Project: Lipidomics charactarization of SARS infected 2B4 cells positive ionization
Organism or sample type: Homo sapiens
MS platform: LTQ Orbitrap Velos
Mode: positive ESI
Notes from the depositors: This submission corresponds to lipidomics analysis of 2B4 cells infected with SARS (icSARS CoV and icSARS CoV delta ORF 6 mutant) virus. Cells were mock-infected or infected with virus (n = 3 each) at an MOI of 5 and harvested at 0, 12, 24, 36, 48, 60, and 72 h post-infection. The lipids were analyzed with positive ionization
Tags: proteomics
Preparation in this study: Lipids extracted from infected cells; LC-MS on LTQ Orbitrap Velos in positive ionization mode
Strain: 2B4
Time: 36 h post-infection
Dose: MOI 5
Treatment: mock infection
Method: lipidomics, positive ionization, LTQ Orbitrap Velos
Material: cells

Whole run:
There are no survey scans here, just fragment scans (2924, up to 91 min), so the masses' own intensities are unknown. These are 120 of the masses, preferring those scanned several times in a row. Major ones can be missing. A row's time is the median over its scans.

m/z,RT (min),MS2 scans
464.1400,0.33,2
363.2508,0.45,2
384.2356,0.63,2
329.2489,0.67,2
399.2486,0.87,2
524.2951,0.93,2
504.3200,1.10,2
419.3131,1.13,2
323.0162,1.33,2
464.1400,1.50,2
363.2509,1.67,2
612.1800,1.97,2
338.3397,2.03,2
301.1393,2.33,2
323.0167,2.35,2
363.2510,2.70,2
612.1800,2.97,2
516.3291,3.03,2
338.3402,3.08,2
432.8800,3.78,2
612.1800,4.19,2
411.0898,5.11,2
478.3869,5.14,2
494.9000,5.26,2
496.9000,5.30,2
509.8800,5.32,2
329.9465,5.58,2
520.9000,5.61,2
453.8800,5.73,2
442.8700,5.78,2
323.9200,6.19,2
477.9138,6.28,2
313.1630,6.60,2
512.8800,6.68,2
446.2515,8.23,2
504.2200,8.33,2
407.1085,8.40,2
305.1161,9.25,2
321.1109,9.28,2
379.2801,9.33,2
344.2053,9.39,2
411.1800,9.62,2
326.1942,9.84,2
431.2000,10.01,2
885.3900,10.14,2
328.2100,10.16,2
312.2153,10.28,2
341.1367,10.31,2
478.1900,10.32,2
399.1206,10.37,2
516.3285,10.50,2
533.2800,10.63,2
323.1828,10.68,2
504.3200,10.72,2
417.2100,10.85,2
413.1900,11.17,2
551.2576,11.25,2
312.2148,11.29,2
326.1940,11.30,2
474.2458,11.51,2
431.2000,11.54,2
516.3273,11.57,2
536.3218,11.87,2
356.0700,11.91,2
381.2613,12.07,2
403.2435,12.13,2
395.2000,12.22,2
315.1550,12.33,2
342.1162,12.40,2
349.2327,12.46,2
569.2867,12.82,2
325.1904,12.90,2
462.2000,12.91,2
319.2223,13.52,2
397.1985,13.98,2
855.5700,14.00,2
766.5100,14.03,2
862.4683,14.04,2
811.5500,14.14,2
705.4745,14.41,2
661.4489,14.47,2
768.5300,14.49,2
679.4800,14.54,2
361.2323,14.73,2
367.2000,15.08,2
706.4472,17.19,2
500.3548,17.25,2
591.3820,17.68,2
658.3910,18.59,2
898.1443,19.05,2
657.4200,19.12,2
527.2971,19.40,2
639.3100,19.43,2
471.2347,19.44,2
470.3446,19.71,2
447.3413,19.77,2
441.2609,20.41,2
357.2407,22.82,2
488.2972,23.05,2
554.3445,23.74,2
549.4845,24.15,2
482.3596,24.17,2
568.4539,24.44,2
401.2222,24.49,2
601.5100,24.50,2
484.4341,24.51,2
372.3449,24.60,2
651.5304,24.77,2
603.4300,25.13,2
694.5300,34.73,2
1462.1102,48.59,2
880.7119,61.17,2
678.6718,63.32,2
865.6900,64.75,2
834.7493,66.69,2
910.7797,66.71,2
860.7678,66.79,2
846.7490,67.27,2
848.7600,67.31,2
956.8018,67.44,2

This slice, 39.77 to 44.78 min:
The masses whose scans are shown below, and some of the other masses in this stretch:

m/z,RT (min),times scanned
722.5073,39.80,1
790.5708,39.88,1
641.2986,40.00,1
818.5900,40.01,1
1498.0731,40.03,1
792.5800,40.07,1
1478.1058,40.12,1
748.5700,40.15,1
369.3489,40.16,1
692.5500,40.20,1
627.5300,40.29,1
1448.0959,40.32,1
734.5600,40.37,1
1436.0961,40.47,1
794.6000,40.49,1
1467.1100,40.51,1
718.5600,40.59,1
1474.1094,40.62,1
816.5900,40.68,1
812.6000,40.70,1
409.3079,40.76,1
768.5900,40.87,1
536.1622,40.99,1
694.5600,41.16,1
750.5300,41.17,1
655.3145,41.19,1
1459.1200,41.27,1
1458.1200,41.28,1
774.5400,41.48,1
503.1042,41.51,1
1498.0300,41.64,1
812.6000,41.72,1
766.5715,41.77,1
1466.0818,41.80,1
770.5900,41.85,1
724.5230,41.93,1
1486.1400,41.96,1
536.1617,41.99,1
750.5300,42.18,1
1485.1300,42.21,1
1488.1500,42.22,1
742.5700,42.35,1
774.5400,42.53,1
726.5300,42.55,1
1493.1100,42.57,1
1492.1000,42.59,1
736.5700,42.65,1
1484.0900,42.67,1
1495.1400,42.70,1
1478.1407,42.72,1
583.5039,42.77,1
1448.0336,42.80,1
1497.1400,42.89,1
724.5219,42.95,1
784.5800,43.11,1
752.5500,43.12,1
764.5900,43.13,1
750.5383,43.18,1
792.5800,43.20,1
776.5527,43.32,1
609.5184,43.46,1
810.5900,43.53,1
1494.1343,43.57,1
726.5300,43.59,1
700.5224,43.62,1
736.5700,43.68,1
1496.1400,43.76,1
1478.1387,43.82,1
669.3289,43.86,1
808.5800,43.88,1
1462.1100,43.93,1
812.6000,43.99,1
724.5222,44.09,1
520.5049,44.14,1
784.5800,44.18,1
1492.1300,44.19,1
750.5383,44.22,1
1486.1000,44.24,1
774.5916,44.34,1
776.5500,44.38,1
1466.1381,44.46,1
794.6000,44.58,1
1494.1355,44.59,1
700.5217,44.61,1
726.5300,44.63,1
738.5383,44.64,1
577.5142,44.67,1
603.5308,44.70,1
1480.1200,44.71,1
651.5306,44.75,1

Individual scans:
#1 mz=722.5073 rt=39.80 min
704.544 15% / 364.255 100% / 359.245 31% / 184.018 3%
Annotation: Ion formula probably C41H73NO7P+.

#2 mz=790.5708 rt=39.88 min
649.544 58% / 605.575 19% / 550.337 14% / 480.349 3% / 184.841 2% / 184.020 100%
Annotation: Ion formula probably C46H81NO7P+. Some main peaks are unassigned, so the spectrum may be mixed.

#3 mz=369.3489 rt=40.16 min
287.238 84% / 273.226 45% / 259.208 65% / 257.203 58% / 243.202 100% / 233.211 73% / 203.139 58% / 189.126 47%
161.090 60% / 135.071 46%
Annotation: Ion formula C27H45+; adduct and structure open. A better scan would help confirm this. Some main peaks are unassigned, so the spectrum may be mixed.

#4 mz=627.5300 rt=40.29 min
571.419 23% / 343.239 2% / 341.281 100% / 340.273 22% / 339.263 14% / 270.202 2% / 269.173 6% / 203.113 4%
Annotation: Ion formula probably C41H71O4+. (p = 0.81).
Annotated peaks: 269.173 C15H25O4+ | 340.273 C24H36O+• | 341.281 C24H37O+

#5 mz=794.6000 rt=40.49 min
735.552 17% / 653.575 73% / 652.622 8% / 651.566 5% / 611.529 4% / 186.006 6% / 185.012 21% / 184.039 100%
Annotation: Ion C46H85NO7P+, likely [M+H]+ of C46H84NO7P; structure open. (p = 0.75).
Annotated peaks: 184.039 C11H6NO2+ | 652.622 C41H82NO4+ | 735.552 C43H78NO6P+•

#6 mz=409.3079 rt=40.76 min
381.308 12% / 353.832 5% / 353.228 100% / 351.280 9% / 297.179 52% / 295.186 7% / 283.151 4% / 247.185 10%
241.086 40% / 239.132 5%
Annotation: Ion formula probably C28H41O2+. A better scan would help confirm this. Some main peaks are unassigned, so the spectrum may be mixed.

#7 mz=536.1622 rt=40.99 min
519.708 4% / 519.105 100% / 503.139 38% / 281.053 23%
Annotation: Likely siloxane background ion. A better scan would help confirm this. (p = 0.93)

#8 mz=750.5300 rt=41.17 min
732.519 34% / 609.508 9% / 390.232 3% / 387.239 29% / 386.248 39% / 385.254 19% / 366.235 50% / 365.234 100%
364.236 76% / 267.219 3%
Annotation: Losses from the precursor: H2O to 732.519. Ranked ion formulas (unconfirmed): C46H72NO7+ 0.32.

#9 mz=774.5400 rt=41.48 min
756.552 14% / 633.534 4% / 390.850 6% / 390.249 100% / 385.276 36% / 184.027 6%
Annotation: Ion formula probably C45H77NO7P+.

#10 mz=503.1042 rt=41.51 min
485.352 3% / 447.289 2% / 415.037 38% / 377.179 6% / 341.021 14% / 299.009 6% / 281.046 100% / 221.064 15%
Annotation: Likely siloxane background ion. A better scan would help confirm this. (p = 0.93)

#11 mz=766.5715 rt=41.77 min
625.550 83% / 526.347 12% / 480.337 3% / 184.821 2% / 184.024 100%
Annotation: Ion formula probably C44H81NO7P+. A better scan would help confirm this.

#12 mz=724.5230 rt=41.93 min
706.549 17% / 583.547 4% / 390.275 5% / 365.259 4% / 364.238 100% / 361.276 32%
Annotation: Ion formula probably C41H75NO7P+. A better scan would help confirm this. (p = 0.88).
Annotated peaks: 361.276 C26H35N+•

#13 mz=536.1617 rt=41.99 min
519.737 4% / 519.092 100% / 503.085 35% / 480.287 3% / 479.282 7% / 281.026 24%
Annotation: Likely siloxane background ion. A better scan would help confirm this. (p = 0.93)

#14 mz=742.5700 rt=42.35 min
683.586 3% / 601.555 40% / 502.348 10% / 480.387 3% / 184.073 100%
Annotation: Ion formula probably C42H81NO7P+. (p = 0.82).
Annotated peaks: 184.073 C5H15NO4P+ | 601.555 C40H73O3+

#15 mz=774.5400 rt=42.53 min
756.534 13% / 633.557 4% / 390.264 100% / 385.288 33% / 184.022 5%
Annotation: Ion formula probably C45H77NO7P+. A better scan would help confirm this. (p = 0.78).
Annotated peaks: 385.288 C29H37+ | 390.264 C23H36NO4+ | 633.557 C44H73O2+

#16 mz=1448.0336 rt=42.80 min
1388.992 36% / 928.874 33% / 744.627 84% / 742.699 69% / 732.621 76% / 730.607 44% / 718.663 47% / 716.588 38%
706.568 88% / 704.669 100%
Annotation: Ion formula C82H149N2O14P2+; adduct and structure open. Another ion of the same compound would help confirm this. Some main peaks are unassigned, so the spectrum may be mixed.

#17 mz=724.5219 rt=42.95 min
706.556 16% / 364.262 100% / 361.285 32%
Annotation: Ion formula probably C41H75NO7P+. A better scan would help confirm this. (p = 0.76)

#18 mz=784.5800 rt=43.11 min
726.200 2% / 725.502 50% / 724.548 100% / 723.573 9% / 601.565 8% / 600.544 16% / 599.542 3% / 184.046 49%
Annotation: Ion formula probably C44H83NO8P+. A better scan would help confirm this.

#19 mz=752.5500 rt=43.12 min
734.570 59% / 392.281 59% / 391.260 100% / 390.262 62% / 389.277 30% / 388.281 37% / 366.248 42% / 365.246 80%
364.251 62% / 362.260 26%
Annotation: Ranked ion formulas (unconfirmed): C43H79NO7P+ 0.12.

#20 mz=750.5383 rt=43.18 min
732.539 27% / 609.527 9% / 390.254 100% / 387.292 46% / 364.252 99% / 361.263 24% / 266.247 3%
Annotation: Likely the lipid PE O-38:6 (C43H76NO7P, [M+H]+). A better scan would help confirm this. (p = 0.87).
Annotated peaks: 387.292 C28H37N+•

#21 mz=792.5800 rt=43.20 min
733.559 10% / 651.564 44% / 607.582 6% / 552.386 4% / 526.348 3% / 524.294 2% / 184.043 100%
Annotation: Ion formula probably C46H83NO7P+. A better scan would help confirm this. (p = 0.52).
Annotated peaks: 607.582 C43H75O+

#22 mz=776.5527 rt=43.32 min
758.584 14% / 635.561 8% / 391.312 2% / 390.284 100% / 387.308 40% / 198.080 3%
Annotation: Ion formula probably C45H79NO7P+. A better scan would help confirm this.

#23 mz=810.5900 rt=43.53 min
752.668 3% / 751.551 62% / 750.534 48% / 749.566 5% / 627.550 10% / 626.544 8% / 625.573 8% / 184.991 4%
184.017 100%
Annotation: Ion formula probably C46H85NO8P+. A better scan would help confirm this.

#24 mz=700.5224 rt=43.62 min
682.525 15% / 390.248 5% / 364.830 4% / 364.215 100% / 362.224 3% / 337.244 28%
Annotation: Ion formula probably C39H75NO7P+. A better scan would help confirm this. (p = 0.86)

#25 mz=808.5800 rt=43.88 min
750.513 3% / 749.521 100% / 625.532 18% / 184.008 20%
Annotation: Ion formula probably C44H84NNaO8P+. A better scan would help confirm this. Some main peaks are unassigned, so the spectrum may be mixed.

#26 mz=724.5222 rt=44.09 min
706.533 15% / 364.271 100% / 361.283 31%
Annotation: Ion formula probably C41H75NO7P+. A better scan would help confirm this. (p = 0.79).
Annotated peaks: 361.283 C20H42O3P+

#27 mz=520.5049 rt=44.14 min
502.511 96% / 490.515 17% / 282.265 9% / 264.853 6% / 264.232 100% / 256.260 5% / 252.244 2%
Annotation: Ion formula C34H66NO2+; adduct and structure open. A better scan would help confirm this.

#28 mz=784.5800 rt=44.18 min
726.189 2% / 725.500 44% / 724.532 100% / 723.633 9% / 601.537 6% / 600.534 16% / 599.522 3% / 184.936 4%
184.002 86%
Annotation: Ion C44H83NO8P+, likely [M+H]+ of C44H82NO8P; structure open. A better scan would help confirm this. (p = 0.84).
Annotated peaks: 600.534 C39H70NO3+ | 724.532 C42H77O7P+•

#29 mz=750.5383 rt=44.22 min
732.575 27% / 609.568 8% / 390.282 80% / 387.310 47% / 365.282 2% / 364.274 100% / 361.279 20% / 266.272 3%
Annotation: Ion formula probably C43H77NO7P+. A better scan would help confirm this.

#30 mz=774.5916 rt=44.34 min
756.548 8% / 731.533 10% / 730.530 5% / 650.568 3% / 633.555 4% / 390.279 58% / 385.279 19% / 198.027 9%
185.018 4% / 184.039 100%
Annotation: Ion formula probably C43H85NO8P+. A better scan would help confirm this. (p = 0.69).
Annotated peaks: 184.039 C11H6NO2+ | 390.279 C27H36NO+ | 633.555 C37H78O5P+ | 730.530 C40H77NO8P+

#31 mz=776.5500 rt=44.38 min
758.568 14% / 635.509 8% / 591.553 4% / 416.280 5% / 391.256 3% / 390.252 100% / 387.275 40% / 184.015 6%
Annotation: Ion formula probably C45H79NO7P+. (p = 0.54).
Annotated peaks: 184.015 C7H7NO3P+ | 387.275 C24H37NO3+• | 416.280 C25H38NO4+

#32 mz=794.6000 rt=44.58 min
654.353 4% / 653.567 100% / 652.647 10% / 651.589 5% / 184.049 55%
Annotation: Ion formula probably C46H85NO7P+. A better scan would help confirm this.

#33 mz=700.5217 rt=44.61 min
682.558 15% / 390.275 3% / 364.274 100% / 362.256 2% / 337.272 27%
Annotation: Ion formula C39H75NO7P+; adduct and structure open. A better scan would help confirm this. (p = 0.94).
Annotated peaks: 337.272 C21H37O3+

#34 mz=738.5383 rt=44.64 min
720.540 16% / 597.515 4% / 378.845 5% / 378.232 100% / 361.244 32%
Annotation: Ion formula probably C42H77NO7P+. A better scan would help confirm this. (p = 0.63)

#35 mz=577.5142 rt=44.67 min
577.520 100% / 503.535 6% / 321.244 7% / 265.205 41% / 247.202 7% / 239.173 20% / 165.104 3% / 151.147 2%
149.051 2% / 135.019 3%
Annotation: Ion formula probably C37H69O4+. A better scan would help confirm this.

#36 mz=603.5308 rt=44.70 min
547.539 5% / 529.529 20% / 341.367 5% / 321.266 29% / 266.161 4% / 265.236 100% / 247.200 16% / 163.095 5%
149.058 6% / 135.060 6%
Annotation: Ion formula probably C39H71O4+. Some main peaks are unassigned, so the spectrum may be mixed.

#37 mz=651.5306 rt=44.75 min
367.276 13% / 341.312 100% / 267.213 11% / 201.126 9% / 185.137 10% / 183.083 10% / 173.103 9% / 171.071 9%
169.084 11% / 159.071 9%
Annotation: Ion formula probably C43H71O4+. A better scan would help confirm this. Some main peaks are unassigned, so the spectrum may be mixed.

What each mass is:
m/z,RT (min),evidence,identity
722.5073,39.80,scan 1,tentatively C41H73NO7P+
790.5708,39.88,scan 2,tentatively C46H81NO7P+ (the spectrum may be mixed)
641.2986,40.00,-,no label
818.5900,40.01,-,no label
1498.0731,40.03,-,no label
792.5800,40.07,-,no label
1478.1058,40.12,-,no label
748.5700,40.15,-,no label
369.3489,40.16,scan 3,probably C27H45+ (the spectrum may be mixed)
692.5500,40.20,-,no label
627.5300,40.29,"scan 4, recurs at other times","tentatively C41H71O4+ (perhaps background, or a peak's tail)"
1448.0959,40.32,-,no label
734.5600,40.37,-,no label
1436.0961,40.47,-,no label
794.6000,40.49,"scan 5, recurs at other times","probably C46H84NO7P [M+H]+ (perhaps background, or a peak's tail)"
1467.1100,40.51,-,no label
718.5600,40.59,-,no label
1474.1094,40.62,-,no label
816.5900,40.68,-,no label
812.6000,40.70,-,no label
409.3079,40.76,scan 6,tentatively C28H41O2+ (the spectrum may be mixed)
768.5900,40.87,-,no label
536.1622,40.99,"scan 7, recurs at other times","probably a siloxane background ion (perhaps background, or a peak's tail)"
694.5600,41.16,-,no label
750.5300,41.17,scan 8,no label
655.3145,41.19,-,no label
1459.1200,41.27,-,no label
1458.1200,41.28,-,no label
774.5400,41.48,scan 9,tentatively C45H77NO7P+
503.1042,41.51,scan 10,probably a siloxane background ion
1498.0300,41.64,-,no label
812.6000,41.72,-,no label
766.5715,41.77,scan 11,tentatively C44H81NO7P+
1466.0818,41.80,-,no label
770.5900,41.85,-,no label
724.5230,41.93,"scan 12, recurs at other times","tentatively C41H75NO7P+ (perhaps background, or a peak's tail)"
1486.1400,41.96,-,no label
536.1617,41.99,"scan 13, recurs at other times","probably a siloxane background ion (perhaps background, or a peak's tail)"
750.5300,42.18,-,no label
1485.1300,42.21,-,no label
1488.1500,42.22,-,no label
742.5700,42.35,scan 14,tentatively C42H81NO7P+
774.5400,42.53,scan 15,tentatively C45H77NO7P+
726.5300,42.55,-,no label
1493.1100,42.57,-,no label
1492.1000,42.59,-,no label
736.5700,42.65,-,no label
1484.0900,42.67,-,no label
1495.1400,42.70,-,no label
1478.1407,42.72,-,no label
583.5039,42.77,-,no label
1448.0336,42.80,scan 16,probably C82H149N2O14P2+ (the spectrum may be mixed)
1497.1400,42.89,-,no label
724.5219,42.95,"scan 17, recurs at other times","tentatively C41H75NO7P+ (perhaps background, or a peak's tail)"
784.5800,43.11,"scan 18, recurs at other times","tentatively C44H83NO8P+ (perhaps background, or a peak's tail)"
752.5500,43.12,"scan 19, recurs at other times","no label (perhaps background, or a peak's tail)"
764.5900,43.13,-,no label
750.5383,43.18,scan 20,"likely PE O-38:6, C43H76NO7P [M+H]+"
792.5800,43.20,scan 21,tentatively C46H83NO7P+
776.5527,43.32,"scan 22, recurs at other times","tentatively C45H79NO7P+ (perhaps background, or a peak's tail)"
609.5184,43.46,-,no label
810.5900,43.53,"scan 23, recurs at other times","tentatively C46H85NO8P+ (perhaps background, or a peak's tail)"
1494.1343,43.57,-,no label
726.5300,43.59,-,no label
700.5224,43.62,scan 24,tentatively C39H75NO7P+
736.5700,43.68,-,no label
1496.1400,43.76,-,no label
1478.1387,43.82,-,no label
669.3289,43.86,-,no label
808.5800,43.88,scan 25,tentatively C44H84NNaO8P+ (the spectrum may be mixed)
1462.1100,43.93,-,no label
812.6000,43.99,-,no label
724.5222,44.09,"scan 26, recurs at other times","tentatively C41H75NO7P+ (perhaps background, or a peak's tail)"
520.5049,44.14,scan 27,probably C34H66NO2+
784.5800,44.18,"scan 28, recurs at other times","probably C44H82NO8P [M+H]+ (perhaps background, or a peak's tail)"
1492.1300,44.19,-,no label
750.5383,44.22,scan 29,tentatively C43H77NO7P+
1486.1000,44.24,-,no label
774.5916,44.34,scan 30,tentatively C43H85NO8P+
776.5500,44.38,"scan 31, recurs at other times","tentatively C45H79NO7P+ (perhaps background, or a peak's tail)"
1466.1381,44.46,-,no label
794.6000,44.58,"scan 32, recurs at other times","tentatively C46H85NO7P+ (perhaps background, or a peak's tail)"
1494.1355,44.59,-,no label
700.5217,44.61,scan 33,probably C39H75NO7P+
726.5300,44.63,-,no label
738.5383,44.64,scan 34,tentatively C42H77NO7P+
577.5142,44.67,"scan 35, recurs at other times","tentatively C37H69O4+ (perhaps background, or a peak's tail)"
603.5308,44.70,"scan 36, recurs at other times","tentatively C39H71O4+ (the spectrum may be mixed) (perhaps background, or a peak's tail)"
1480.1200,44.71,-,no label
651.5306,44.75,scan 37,tentatively C43H71O4+ (the spectrum may be mixed)